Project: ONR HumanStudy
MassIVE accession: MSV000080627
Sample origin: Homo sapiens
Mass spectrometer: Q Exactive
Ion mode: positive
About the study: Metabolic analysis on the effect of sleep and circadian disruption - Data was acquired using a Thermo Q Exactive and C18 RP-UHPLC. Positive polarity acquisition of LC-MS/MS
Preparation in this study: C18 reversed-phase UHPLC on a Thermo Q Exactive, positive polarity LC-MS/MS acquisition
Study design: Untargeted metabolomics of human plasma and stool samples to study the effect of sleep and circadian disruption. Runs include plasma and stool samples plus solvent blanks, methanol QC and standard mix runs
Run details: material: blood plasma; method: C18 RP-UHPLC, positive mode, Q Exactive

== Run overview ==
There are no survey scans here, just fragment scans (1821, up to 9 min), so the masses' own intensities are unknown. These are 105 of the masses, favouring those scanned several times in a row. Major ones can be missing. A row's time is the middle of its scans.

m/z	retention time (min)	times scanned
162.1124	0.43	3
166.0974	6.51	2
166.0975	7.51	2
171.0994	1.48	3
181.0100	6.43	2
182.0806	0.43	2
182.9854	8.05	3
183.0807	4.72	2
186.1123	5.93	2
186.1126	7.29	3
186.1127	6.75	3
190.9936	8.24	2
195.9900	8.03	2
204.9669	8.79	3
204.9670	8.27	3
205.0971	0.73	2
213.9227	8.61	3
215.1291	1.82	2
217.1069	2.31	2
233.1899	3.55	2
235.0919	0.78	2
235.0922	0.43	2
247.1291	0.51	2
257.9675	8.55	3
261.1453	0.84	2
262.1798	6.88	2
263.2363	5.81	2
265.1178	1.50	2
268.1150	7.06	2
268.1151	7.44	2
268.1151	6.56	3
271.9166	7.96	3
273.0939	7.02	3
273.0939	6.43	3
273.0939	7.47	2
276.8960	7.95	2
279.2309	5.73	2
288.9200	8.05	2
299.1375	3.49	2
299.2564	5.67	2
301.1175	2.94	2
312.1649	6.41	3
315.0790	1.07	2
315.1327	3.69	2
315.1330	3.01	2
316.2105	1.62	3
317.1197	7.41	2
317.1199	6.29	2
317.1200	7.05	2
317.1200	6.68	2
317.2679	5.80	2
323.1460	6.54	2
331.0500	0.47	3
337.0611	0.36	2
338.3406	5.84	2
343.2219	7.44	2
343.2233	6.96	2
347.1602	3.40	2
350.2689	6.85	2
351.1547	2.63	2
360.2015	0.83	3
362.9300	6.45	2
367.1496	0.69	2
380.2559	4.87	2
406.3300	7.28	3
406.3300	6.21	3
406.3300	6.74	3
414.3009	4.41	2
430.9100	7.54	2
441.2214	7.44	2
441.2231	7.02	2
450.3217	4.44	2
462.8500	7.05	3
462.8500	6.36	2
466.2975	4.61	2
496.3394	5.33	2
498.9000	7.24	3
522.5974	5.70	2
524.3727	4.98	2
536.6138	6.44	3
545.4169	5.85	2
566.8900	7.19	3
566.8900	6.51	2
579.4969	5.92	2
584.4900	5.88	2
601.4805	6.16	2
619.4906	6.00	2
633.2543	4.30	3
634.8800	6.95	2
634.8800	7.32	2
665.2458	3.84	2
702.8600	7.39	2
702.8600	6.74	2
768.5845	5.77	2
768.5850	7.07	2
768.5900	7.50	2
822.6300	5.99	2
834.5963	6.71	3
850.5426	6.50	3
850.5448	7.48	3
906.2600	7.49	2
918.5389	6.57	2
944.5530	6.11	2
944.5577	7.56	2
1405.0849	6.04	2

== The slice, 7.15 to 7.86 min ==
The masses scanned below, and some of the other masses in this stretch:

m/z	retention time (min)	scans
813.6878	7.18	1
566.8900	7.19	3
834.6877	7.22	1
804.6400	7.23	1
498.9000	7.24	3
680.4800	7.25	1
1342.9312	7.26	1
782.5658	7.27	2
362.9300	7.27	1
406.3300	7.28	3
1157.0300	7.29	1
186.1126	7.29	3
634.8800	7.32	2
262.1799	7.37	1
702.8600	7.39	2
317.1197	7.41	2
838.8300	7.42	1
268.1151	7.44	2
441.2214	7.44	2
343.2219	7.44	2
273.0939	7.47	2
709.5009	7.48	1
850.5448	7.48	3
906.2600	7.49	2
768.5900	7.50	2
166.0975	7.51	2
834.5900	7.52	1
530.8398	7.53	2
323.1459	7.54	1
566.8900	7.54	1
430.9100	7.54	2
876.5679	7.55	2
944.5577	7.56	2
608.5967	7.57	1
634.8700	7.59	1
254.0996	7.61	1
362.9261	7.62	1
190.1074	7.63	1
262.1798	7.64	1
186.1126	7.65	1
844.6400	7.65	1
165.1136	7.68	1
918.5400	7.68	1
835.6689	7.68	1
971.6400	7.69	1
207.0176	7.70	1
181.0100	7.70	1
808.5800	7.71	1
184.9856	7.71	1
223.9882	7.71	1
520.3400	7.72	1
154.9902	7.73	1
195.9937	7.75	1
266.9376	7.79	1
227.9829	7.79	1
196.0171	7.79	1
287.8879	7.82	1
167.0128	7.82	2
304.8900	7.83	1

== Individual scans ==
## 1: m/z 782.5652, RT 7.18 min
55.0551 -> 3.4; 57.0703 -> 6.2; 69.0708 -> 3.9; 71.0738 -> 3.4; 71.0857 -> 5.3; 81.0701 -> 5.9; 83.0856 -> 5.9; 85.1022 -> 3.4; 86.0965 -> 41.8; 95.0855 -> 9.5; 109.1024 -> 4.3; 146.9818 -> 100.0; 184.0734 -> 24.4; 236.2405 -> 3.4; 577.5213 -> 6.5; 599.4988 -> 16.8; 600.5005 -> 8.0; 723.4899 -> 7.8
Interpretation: [M+Na]+ of PC 34:1, C42H82NO8P.
Fragment ions:
  m/z 723.4899 C39H73NaO8P+
  m/z 599.4988 C37H68NaO4+
  m/z 146.9818 C2H5NaO4P+
  m/z 95.0855 C7H11+
  m/z 86.0965 C5H12N+
  m/z 83.0856 C6H11+
  m/z 81.0701 C6H9+
  m/z 71.0857 C5H11+
  m/z 57.0703 C4H9+

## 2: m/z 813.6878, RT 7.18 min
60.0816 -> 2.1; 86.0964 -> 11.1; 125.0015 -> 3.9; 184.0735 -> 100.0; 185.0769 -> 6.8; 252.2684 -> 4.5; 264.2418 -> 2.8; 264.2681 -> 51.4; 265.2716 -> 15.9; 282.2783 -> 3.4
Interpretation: Lipid: SM 42:2;O2 (C47H93N2O6P, [M+H]+). Only the total of carbons and double bonds is known.
Fragment ions:
  m/z 264.2681 C18H34N+
  m/z 252.2684 C17H34N+
  m/z 184.0735 C5H15NO4P+
  m/z 86.0964 C5H12N+

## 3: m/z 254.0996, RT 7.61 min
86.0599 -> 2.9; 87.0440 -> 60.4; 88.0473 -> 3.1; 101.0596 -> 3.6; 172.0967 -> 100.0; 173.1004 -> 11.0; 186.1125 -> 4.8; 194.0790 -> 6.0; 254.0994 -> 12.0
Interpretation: [M+Na]+ of C10H17NO5; best candidate, uncertain: 2-[acetyl(2-acetyloxyethyl)amino]ethyl acetate, CC(=O)OCCN(CCOC(C)=O)C(C)=O. Class: Carboxylic acids and derivatives.
Fragment ions:
  m/z 254.0994 precursor
  m/z 194.0790 C8H13NNaO3+
  m/z 186.1125 C9H16NO3+
  m/z 172.0967 C8H14NO3+
  m/z 87.0440 C4H7O2+
Candidates for C10H17NO5 [M+Na]+, with the chance of each:
  2-[acetyl(2-acetyloxyethyl)amino]ethyl acetate, CC(=O)OCCN(CCOC(C)=O)C(C)=O, p=0.65
  not listed, p=0.35

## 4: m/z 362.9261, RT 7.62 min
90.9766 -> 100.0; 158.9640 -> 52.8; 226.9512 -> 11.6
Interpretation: Reads as salt cluster ion.

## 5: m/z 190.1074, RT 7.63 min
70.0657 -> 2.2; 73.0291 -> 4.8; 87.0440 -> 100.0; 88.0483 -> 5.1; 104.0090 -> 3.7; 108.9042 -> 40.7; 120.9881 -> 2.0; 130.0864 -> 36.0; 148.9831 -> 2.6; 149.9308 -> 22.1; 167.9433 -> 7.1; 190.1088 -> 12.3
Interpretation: Composition C8H16NO4+; not identified further. Class: Carboxylic acids and derivatives.
Fragment ions:
  m/z 190.1088 precursor
  m/z 130.0864 C6H12NO2+
  m/z 87.0440 C4H7O2+
  m/z 73.0291 C3H5O2+

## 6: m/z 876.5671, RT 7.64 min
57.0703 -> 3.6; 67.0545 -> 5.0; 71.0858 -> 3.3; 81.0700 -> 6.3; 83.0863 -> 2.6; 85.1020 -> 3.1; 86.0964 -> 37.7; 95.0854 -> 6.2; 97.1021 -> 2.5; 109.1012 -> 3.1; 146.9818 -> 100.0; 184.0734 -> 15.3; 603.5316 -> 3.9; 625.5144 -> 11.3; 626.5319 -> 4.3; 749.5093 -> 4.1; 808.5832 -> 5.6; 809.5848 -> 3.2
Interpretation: Fragments with one fitting formula: 95.0854 C7H11+, 86.0964 C5H12N+, 81.0700 C6H9+, 67.0545 C5H7+.

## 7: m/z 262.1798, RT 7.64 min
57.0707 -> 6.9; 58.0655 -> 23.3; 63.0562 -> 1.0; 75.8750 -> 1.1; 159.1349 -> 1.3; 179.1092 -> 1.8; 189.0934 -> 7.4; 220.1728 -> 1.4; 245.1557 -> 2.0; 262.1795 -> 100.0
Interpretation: Tentative composition C16H24NO2+. This scan alone may not settle the call.
Fragment ions:
  m/z 262.1795 precursor
  m/z 58.0655 C3H8N+
  m/z 57.0707 C4H9+
Candidates for C16H25NO3 [M+H-H2O]+, with the chance of each:
  Axomadol, COc1cccc(C2(O)CC(O)CCC2CN(C)C)c1, p=0.17
  not listed, p=0.83

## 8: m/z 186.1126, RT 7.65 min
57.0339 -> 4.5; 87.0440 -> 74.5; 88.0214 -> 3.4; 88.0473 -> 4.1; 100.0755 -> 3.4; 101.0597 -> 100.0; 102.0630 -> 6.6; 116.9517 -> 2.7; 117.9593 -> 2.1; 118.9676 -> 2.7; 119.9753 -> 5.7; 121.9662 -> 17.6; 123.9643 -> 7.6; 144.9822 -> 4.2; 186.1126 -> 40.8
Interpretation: Composition C9H16NO3+; not identified further.
Fragment ions:
  m/z 186.1126 precursor
  m/z 101.0597 C5H9O2+
  m/z 87.0440 C4H7O2+
  m/z 57.0339 C3H5O+

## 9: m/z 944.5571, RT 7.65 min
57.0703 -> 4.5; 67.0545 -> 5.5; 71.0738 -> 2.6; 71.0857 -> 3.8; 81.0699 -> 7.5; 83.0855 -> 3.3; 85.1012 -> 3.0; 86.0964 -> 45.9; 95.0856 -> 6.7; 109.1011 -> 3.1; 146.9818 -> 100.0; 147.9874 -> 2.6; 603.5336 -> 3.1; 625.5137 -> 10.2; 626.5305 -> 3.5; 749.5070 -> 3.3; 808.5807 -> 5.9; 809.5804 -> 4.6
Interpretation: Fragments with one fitting formula: 95.0856 C7H11+, 86.0964 C5H12N+, 81.0699 C6H9+, 67.0545 C5H7+.

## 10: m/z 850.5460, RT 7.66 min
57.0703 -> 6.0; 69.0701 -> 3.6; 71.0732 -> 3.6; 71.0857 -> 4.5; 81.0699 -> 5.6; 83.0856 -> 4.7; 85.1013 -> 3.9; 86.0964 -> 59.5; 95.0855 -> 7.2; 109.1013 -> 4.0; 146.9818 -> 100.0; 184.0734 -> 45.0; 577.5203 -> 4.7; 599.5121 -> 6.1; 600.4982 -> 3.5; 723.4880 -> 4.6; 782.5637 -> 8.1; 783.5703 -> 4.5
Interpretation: Fragments with one fitting formula: 95.0855 C7H11+, 86.0964 C5H12N+, 81.0699 C6H9+, 57.0703 C4H9+.

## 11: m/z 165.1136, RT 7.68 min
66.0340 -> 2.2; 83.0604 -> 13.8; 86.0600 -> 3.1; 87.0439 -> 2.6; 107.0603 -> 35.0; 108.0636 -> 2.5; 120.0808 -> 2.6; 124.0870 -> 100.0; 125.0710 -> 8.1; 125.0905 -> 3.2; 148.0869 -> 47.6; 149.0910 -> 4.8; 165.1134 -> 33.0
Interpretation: Composition C8H13N4+; not identified further.
Fragment ions:
  m/z 165.1134 precursor
  m/z 148.0869 C8H10N3+
  m/z 124.0870 C6H10N3+
  m/z 107.0603 C6H7N2+
  m/z 83.0604 C4H7N2+

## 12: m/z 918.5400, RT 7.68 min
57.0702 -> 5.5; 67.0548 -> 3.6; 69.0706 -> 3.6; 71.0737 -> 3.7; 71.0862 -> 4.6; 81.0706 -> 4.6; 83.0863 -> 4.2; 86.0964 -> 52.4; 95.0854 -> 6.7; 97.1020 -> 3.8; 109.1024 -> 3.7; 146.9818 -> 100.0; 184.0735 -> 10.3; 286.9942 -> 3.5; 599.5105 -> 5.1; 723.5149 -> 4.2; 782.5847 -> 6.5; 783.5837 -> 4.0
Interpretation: Fragments with one fitting formula: 95.0854 C7H11+, 86.0964 C5H12N+, 57.0702 C4H9+.

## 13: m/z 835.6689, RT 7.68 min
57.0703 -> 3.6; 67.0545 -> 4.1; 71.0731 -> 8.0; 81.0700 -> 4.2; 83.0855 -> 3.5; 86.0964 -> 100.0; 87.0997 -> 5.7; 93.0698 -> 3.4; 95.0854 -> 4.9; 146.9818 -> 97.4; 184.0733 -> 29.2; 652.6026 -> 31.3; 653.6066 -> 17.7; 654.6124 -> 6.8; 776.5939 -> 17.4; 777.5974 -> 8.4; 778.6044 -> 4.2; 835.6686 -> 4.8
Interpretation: Ion C47H93N2NaO6P+, likely [M+Na]+ of C47H93N2O6P; structure open. Class: Sphingolipids.
Fragment ions:
  m/z 835.6686 precursor
  m/z 778.6044 C44H86NNaO6P+
  m/z 776.5939 C44H84NNaO6P+
  m/z 146.9818 C2H5NaO4P+
  m/z 95.0854 C7H11+
  m/z 86.0964 C5H12N+
  m/z 81.0700 C6H9+
  m/z 67.0545 C5H7+

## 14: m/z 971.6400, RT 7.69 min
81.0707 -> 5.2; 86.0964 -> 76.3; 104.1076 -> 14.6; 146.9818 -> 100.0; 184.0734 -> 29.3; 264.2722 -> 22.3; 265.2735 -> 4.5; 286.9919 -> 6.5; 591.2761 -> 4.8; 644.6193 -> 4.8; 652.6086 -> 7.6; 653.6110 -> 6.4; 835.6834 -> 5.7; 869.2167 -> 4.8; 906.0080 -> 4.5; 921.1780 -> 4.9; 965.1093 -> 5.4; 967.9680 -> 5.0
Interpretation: Fragments with one fitting formula: 104.1076 C5H14NO+, 86.0964 C5H12N+, 81.0707 C6H9+.

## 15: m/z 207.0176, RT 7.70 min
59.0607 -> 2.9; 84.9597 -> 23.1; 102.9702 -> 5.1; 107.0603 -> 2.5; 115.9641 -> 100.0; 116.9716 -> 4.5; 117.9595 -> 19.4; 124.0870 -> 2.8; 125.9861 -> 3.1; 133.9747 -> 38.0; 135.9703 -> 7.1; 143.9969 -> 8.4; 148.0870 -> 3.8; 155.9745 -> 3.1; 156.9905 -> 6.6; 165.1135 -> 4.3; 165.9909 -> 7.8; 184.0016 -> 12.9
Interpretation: Reads as inorganic or metal-containing ion.

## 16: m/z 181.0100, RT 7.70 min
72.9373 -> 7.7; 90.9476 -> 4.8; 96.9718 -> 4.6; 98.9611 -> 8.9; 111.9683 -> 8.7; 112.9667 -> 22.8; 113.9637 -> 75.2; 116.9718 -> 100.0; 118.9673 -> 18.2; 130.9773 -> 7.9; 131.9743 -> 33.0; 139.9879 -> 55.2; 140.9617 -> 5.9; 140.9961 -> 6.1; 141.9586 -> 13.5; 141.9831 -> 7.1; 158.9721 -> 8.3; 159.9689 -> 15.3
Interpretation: Reads as inorganic or metal-containing ion.

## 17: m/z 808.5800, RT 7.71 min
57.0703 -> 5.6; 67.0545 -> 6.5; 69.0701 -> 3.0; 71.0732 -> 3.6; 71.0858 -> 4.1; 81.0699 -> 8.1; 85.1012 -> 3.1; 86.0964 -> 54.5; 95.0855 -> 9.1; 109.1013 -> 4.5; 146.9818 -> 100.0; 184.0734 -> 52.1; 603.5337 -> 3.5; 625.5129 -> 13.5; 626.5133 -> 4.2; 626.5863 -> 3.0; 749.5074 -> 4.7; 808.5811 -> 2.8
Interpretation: Tentative composition C44H84NNaO8P+. Class: Glycerophospholipids.
Fragment ions:
  m/z 808.5811 precursor
  m/z 749.5074 C41H75NaO8P+
  m/z 146.9818 C2H5NaO4P+
  m/z 109.1013 C8H13+
  m/z 95.0855 C7H11+
  m/z 86.0964 C5H12N+
  m/z 81.0699 C6H9+
  m/z 71.0858 C5H11+
  m/z 67.0545 C5H7+
  m/z 57.0703 C4H9+

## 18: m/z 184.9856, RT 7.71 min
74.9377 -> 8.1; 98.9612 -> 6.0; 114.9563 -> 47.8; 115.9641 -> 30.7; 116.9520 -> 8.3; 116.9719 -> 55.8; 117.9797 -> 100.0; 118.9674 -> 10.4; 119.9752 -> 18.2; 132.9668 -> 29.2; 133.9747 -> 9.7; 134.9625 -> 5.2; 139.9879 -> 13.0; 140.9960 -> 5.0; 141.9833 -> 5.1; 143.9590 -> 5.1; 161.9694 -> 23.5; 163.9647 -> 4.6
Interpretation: Reads as inorganic or metal-containing ion.

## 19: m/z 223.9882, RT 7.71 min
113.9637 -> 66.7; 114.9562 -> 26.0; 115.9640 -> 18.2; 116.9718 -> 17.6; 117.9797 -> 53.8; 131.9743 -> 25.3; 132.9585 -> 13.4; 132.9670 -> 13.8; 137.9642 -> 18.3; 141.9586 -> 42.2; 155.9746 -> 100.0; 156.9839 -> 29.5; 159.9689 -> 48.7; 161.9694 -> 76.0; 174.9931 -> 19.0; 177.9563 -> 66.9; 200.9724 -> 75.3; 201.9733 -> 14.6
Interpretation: Reads as inorganic or metal-containing ion.

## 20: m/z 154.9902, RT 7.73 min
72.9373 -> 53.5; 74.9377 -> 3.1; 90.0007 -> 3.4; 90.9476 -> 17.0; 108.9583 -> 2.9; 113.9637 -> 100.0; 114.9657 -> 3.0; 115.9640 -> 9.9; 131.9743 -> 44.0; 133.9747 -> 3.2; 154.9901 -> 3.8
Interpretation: Reads as inorganic or metal-containing ion.

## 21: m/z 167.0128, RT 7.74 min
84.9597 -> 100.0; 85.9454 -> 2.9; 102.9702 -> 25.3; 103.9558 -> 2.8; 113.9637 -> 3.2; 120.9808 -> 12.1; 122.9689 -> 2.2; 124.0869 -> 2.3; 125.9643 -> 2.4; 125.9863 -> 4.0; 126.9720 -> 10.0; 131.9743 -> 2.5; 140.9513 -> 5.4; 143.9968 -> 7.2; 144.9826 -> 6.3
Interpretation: Reads as inorganic or metal-containing ion.

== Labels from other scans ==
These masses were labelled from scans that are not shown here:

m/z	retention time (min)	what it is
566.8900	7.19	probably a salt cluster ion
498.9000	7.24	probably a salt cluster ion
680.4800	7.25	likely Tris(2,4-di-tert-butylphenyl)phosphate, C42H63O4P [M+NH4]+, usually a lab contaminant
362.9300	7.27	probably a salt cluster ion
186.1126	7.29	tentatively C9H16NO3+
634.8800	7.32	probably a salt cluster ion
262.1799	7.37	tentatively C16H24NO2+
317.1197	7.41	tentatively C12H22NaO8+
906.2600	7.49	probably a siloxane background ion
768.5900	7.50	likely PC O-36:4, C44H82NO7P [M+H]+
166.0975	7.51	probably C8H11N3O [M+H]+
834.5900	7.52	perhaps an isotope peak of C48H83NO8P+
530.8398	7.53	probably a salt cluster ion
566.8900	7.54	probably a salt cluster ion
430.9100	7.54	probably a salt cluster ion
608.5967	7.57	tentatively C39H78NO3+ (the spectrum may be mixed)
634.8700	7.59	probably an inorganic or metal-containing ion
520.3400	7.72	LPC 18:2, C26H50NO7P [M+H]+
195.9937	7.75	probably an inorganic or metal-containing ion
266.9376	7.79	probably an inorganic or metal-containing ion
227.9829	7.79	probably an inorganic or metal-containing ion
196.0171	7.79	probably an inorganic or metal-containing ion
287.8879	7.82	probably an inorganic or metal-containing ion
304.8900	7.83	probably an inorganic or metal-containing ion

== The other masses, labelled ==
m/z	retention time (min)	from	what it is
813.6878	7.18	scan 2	SM 42:2;O2, C47H93N2O6P [M+H]+
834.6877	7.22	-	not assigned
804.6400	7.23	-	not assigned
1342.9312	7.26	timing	probably [2M+NH4]+ of the molecule that gives 680.4800 (likely Tris(2,4-di-tert-butylphenyl)phosphate), usually a lab contaminant
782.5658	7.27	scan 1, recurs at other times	PC 34:1, C42H82NO8P [M+Na]+ (perhaps background, or a peak's tail)
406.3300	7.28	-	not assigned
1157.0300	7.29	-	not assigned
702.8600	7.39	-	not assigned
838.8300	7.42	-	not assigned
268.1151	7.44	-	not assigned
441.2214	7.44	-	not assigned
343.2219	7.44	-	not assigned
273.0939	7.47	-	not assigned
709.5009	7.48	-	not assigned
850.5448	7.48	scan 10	not assigned
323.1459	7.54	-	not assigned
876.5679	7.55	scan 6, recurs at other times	not assigned (perhaps background, or a peak's tail)
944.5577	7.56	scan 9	not assigned
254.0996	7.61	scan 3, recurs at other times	tentatively 2-[acetyl(2-acetyloxyethyl)amino]ethyl acetate, C10H17NO5 [M+Na]+, usually a lab contaminant (perhaps background, or a peak's tail)
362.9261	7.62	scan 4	probably a salt cluster ion
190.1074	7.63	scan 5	C8H16NO4+
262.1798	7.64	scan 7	tentatively C16H24NO2+
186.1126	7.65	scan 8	C9H16NO3+
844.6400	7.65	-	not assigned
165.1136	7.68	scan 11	C8H13N4+
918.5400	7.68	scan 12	not assigned
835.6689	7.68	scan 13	probably C47H93N2O6P [M+Na]+
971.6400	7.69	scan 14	not assigned
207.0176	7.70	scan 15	probably an inorganic or metal-containing ion
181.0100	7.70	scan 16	probably an inorganic or metal-containing ion
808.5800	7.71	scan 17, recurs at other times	tentatively C44H84NNaO8P+ (perhaps background, or a peak's tail)
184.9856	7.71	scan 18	probably an inorganic or metal-containing ion
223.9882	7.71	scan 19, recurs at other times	probably an inorganic or metal-containing ion (perhaps background, or a peak's tail)
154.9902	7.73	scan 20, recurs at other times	probably an inorganic or metal-containing ion (perhaps background, or a peak's tail)
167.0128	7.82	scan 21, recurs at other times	probably an inorganic or metal-containing ion (perhaps background, or a peak's tail)

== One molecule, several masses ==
- At 7.25 min, 2 masses probably come from one molecule, likely Tris(2,4-di-tert-butylphenyl)phosphate (C42H63O4P), usually a lab contaminant: 680.4800 [M+NH4]+ and 1342.9312 [2M+NH4]+.